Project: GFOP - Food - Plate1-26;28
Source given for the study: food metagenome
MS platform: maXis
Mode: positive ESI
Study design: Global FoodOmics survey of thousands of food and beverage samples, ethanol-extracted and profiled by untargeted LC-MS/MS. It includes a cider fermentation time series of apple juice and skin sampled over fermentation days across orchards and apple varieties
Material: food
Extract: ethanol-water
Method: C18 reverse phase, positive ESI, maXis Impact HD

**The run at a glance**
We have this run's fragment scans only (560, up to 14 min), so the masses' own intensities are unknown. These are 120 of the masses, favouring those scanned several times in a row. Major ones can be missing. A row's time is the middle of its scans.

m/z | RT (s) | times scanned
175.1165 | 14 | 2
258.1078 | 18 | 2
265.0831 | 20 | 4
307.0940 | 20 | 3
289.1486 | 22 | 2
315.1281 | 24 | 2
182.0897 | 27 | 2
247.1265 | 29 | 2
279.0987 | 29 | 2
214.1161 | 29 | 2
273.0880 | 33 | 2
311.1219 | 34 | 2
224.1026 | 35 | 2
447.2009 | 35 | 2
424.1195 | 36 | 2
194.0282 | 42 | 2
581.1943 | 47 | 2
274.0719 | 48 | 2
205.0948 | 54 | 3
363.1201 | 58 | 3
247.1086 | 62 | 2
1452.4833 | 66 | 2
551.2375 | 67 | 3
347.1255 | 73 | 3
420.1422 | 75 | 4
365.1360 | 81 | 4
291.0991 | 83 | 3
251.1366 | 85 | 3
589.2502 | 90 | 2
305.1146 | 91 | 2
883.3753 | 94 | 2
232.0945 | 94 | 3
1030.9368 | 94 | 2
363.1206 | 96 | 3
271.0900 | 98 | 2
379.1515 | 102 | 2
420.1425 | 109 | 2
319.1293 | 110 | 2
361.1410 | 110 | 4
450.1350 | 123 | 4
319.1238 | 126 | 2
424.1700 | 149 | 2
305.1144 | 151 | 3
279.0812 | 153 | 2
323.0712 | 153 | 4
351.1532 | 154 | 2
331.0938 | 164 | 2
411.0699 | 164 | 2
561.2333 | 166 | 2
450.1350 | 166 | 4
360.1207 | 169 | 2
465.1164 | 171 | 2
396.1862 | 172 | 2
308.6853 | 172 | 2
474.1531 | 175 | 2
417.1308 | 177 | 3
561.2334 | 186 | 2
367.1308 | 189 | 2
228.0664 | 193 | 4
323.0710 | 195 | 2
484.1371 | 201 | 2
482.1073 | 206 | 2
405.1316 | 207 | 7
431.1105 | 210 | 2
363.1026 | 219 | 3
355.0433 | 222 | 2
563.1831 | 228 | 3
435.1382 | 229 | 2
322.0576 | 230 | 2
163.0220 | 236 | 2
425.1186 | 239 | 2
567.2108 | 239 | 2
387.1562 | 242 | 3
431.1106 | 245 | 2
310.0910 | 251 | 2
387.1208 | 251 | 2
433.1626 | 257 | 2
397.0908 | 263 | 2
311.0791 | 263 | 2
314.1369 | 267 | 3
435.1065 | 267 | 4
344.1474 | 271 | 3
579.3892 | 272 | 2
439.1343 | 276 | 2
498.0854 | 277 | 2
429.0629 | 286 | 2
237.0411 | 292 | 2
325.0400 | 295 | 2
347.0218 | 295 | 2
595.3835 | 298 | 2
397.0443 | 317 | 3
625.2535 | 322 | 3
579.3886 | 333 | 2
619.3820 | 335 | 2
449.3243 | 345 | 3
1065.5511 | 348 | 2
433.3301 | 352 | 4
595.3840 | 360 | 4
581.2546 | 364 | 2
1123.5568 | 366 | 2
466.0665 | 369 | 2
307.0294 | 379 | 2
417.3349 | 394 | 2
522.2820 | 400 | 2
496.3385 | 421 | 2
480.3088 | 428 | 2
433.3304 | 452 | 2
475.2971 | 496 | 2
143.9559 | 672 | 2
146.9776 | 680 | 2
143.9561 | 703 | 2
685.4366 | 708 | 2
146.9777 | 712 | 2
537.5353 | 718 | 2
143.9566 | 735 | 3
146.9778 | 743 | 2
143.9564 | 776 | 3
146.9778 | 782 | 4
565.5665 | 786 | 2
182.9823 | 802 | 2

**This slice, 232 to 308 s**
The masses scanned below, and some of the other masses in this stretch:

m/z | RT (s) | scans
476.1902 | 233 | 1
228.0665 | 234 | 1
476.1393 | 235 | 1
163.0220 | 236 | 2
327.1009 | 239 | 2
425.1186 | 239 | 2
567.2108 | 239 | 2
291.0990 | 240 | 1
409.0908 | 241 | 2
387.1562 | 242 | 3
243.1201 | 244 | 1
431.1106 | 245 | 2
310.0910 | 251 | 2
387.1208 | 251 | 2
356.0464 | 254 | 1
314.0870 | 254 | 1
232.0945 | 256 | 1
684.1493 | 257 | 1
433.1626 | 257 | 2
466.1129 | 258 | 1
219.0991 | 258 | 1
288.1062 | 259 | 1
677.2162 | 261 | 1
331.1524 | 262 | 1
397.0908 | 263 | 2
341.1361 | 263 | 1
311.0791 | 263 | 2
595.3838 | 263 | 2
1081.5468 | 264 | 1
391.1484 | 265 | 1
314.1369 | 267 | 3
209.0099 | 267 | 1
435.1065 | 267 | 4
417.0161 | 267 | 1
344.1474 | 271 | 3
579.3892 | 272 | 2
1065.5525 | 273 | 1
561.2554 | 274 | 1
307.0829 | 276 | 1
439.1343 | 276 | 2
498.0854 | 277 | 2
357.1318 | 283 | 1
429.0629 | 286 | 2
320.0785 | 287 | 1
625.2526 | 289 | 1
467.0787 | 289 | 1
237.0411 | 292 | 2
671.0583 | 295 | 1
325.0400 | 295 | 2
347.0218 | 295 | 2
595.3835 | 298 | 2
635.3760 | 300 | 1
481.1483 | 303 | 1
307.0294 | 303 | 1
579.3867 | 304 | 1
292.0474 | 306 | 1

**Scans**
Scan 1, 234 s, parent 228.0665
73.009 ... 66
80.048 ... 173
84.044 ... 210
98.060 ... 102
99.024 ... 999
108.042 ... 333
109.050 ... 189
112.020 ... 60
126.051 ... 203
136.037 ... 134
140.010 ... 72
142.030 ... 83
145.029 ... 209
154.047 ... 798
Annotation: Ion formula probably C10H14NO3S+. The call may need more than this one scan.

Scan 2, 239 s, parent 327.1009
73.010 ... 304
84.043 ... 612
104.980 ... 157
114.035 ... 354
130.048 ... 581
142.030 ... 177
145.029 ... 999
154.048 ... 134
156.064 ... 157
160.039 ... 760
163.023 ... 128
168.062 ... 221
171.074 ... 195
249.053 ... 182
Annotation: Unknown.

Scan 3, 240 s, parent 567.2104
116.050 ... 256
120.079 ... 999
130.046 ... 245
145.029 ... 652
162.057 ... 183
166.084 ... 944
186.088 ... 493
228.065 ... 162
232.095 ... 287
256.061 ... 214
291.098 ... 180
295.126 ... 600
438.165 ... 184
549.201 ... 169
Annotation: Neutral losses: H2O to 549.201. By mass alone: 116.050 C8H6N+.

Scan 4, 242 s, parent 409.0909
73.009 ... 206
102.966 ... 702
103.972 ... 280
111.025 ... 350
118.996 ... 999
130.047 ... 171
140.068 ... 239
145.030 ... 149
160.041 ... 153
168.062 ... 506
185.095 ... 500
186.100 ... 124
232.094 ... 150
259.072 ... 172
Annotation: Ion formula probably C22H17O8+. A better scan would help confirm this. Much of the strong signal is not assigned to this ion.

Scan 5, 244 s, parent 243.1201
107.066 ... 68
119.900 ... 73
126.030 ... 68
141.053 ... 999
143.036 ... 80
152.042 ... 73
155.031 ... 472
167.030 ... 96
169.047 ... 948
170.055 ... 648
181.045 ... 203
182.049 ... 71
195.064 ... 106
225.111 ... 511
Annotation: Neutral losses: H2O to 225.111. By mass alone: 170.055 C6H8N3O3+.

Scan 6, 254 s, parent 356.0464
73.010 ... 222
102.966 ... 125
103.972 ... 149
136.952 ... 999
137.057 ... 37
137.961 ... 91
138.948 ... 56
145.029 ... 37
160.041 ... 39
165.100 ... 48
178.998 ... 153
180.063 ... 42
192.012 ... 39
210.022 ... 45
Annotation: Not annotated.

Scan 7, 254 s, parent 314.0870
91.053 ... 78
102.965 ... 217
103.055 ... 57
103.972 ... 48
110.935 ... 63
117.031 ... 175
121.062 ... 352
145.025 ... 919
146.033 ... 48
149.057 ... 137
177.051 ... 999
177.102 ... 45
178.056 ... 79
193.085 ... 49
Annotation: By mass alone: 103.055 C8H7+, 91.053 C7H7+.

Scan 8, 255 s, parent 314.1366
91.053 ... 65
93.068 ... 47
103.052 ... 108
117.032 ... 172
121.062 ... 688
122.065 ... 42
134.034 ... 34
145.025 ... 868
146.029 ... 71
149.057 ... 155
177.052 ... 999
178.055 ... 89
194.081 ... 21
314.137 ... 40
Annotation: Composition C18H20NO4+; not identified further. A better scan would help confirm this. Much of the strong signal is not assigned to this ion.

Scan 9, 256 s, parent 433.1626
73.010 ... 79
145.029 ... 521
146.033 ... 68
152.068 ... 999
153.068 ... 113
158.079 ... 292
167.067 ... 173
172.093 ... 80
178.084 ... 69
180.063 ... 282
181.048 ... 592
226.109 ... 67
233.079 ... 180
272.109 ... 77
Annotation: No annotation.

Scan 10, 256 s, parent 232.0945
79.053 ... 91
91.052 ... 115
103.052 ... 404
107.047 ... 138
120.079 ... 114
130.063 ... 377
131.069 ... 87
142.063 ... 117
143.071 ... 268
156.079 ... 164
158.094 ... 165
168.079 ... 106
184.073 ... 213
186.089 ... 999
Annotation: Neutral losses: CH2O2 to 186.089, CH2O2 + H2O to 168.079, C2H2O3 to 158.094, C5H7NO3 to 103.052. By mass alone: 143.071 C7H11O3+.

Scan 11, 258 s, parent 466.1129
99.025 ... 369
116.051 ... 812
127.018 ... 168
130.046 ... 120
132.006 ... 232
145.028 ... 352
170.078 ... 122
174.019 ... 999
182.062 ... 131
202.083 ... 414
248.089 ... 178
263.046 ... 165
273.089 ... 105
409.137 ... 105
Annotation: Unassigned.

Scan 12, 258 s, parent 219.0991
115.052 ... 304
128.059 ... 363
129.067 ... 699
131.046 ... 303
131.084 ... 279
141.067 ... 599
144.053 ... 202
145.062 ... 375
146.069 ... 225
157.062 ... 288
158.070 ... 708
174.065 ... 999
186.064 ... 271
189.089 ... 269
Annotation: Ion formula probably C13H15O3+. This ion alone may not settle the call. Much of the strong signal is not assigned to this ion.

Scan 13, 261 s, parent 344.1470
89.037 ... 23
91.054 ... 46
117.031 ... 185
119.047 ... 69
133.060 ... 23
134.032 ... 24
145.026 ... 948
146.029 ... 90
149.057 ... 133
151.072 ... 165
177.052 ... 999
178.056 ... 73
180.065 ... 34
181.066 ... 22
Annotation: Composition C19H22NO5+; not identified further. A better scan would help confirm this. Much of the strong signal is not assigned to this ion.

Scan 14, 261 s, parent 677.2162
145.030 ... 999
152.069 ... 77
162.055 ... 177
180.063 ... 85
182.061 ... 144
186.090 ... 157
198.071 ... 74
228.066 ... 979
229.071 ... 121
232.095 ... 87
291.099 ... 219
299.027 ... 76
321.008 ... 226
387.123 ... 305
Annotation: No annotation.

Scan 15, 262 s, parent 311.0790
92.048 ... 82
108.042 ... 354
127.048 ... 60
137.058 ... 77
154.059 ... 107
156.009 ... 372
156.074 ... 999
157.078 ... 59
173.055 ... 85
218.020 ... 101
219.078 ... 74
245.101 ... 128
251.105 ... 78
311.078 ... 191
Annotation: Ion formula probably C12H15N4O4S+. A better scan would help confirm this. Much of the strong signal is not assigned to this ion.

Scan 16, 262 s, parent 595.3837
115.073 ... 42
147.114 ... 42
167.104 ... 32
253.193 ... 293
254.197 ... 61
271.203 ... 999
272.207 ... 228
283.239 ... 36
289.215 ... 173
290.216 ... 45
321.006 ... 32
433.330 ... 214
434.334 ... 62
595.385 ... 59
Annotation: C33H55O9+; most likely C33H54O9 as [M+H]+. No structure assigned. A better scan would help confirm this.
Peak formulas, by exact mass:
  271.203: C19H27O+
  289.215: C19H29O2+
  433.330: C27H45O4+ loss of C6H10O5
  595.385: precursor

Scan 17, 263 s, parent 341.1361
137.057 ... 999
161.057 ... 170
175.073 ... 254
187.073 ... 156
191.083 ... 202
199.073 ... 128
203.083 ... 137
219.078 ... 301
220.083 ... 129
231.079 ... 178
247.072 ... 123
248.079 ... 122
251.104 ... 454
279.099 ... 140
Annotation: Composition C20H21O5+; not identified further. A better scan would help confirm this. Much of the strong signal is not assigned to this ion.

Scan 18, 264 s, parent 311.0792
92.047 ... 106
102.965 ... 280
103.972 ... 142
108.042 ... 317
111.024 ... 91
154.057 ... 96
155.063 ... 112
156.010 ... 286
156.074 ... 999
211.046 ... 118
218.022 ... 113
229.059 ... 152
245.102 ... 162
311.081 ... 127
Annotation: [M+H]+ of C12H14N4O4S; best candidate, uncertain: Sulfadimethoxine, COc1cc(NS(=O)(=O)c2ccc(N)cc2)nc(OC)n1.

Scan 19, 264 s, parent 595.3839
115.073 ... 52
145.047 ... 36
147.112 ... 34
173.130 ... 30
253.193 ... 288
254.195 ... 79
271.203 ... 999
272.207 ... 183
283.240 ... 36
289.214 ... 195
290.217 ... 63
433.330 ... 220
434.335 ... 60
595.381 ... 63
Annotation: Ion formula probably C33H55O9+. A better scan would help confirm this.
Peak formulas, by exact mass:
  271.203: C19H27O+
  289.214: C19H29O2+
  433.330: C27H45O4+ loss of C6H10O5
  595.381: precursor

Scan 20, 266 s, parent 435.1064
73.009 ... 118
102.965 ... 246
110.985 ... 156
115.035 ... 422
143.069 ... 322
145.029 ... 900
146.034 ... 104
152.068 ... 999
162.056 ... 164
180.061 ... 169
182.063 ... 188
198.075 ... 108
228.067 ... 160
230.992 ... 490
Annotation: No annotation.

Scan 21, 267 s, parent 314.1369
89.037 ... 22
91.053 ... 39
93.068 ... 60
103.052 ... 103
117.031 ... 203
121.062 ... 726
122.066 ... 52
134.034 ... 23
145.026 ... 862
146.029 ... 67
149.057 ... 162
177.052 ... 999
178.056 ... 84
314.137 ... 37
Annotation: Composition C18H20NO4+; not identified further. A better scan would help confirm this. Much of the strong signal is not assigned to this ion.

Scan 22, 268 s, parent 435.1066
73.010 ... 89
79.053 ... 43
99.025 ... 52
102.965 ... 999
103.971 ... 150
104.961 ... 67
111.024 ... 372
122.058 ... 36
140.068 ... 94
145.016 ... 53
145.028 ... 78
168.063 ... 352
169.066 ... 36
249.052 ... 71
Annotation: Candidate ion formulas, none certain: C20H18F3N4O2S+, score 0.38.

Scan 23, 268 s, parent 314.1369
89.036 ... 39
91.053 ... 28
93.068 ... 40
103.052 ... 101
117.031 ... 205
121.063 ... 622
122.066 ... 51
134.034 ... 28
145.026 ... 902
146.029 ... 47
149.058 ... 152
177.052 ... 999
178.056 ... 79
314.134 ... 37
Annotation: Composition C18H20NO4+; not identified further. A better scan would help confirm this. Much of the strong signal is not assigned to this ion.

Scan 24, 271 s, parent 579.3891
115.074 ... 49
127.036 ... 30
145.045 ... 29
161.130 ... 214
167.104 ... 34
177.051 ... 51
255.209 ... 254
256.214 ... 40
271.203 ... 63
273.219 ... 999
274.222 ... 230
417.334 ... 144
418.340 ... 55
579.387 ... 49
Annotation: [M+H]+ of C33H54O8; a weak lead is Timosaponin a1, CC1CCC2(OC1)OC1CC3C4CCC5CC(OC6OC(CO)C(O)C(O)C6O)CCC5(C)C4CCC3(C)C1C2C or something close to it. A better scan would help confirm this.
Peak formulas, by exact mass:
  255.209: C19H27+
  273.219: C19H29O+
  417.334: C27H45O3+ loss of C6H10O5
  579.387: precursor
Candidates, with the chance of each:
  Timosaponin a1, CC1CCC2(OC1)OC1CC3C4CCC5CC(OC6OC(CO)C(O)C(O)C6O)CCC5(C)C4CCC3(C)C1C2C as [M+H]+ 0.32
  Asparagoside B, CC(CCC1(O)OC2CC3C4CCC5CC(O)CCC5(C)C4CCC3(C)C2C1C)COC1OC(CO)C(O)C(O)C1O as [M+H-H2O]+ 0.03
  not listed 0.65

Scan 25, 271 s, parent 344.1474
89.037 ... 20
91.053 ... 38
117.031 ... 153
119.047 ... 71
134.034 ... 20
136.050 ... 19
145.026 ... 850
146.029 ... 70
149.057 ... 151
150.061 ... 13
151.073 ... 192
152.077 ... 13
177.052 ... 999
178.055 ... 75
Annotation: Ion formula probably C19H22NO5+. A better scan would help confirm this. Much of the strong signal is not assigned to this ion.

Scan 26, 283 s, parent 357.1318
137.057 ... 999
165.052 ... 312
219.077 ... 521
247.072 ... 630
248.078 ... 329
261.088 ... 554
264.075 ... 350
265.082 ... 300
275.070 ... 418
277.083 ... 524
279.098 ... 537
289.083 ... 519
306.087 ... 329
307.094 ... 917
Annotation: Ion formula probably C20H21O6+. A better scan would help confirm this. Much of the strong signal is not assigned to this ion.

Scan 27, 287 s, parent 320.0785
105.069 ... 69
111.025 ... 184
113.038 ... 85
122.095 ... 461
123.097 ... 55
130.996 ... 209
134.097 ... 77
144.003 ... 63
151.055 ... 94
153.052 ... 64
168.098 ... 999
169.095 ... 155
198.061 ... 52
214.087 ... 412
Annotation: By mass alone: 113.038 C9H5+.

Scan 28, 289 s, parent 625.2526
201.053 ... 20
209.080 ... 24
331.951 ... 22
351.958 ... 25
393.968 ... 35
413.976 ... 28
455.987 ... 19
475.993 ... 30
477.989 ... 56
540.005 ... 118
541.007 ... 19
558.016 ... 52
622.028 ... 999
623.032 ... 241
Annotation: Ion formula probably C36H37N2O8+. Much of the strong signal is not assigned to this ion.

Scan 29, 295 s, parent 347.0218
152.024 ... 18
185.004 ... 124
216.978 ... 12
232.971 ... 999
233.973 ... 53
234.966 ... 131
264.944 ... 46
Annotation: Likely inorganic or metal-containing ion.

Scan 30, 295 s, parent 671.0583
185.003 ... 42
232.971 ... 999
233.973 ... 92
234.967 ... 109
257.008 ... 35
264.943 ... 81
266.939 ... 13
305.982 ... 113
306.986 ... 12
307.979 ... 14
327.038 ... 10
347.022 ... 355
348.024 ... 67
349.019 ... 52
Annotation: Likely inorganic or metal-containing ion.

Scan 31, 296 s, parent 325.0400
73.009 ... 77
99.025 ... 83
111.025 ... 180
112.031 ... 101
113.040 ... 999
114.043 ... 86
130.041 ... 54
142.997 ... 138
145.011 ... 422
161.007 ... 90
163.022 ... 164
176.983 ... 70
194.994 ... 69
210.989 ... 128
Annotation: By mass alone: 142.997 C5H3O5+.

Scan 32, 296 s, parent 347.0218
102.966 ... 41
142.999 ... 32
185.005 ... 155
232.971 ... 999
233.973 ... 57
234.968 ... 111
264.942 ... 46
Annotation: Likely inorganic or metal-containing ion.

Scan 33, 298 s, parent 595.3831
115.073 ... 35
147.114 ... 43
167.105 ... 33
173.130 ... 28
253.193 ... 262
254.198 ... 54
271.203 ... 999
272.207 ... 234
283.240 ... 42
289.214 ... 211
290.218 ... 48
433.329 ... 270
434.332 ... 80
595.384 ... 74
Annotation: C33H55O9+; most likely C33H54O9 as [M+H]+. No structure assigned. Likely class: Steroids and steroid derivatives.
Peak formulas, by exact mass:
  271.203: C19H27O+
  283.240: C21H31+
  289.214: C19H29O2+
  433.329: C27H45O4+ loss of C6H10O5
  595.384: precursor

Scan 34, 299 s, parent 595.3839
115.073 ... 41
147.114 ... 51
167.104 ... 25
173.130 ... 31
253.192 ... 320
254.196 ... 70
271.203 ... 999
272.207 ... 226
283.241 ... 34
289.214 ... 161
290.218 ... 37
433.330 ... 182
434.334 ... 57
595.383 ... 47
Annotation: C33H55O9+; most likely C33H54O9 as [M+H]+. No structure assigned. Likely class: Steroids and steroid derivatives. A better scan would help confirm this.
Peak formulas, by exact mass:
  271.203: C19H27O+
  289.214: C19H29O2+
  433.330: C27H45O4+ loss of C6H10O5
  595.383: precursor

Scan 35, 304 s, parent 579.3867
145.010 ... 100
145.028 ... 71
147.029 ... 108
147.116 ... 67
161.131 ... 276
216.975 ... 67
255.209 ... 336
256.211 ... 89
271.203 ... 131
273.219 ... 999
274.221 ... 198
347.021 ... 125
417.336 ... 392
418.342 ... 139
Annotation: Neutral losses: C6H10O5 to 417.336. By mass alone: 147.116 C11H15+.

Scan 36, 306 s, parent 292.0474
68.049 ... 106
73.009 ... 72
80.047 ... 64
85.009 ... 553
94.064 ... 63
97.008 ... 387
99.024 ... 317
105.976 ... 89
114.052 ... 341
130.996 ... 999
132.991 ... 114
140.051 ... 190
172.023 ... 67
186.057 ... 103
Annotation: By mass alone: 94.064 C6H8N+, 68.049 C4H6N+.

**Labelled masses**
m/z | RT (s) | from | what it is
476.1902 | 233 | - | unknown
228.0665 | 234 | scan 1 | tentatively C10H14NO3S+
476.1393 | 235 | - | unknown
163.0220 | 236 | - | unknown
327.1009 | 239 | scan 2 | unknown
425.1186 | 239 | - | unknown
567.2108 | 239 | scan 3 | unknown
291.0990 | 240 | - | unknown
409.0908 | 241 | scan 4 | tentatively C22H17O8+ (the spectrum may be mixed)
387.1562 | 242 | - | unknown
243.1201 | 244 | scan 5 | unknown
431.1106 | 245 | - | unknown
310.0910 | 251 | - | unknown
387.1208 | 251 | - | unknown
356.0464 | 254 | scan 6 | unknown
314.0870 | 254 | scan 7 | unknown
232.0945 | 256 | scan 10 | unknown
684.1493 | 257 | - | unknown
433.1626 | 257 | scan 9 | unknown
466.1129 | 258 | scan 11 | unknown
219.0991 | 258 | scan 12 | tentatively C13H15O3+ (the spectrum may be mixed)
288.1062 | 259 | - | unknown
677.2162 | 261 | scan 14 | unknown
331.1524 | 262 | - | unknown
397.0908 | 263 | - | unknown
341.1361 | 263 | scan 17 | probably C20H21O5+ (the spectrum may be mixed)
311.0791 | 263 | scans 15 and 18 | tentatively Sulfadimethoxine, C12H14N4O4S [M+H]+, often an added standard
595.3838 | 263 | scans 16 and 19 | probably C33H54O9 [M+H]+
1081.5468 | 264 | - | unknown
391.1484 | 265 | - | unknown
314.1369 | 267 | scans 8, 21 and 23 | probably C18H20NO4+ (the spectrum may be mixed)
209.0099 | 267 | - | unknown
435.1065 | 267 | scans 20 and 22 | unknown
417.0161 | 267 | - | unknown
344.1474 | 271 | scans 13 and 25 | probably C19H22NO5+ (the spectrum may be mixed)
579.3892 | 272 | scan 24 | tentatively Timosaponin a1 or an isomer, C33H54O8 [M+H]+
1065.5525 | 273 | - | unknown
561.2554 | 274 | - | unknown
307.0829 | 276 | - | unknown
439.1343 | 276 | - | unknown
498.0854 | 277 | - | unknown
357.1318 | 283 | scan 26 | tentatively C20H21O6+ (the spectrum may be mixed)
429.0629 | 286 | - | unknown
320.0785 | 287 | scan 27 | unknown
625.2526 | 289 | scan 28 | tentatively C36H37N2O8+ (the spectrum may be mixed)
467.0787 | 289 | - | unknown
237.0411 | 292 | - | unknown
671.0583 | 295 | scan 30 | probably an inorganic or metal-containing ion
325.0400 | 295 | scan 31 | unknown
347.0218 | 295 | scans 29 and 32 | probably an inorganic or metal-containing ion
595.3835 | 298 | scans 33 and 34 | probably C33H54O9 [M+H]+
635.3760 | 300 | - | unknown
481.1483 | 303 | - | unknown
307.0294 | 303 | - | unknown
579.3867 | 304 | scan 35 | unknown
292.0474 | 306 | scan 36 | unknown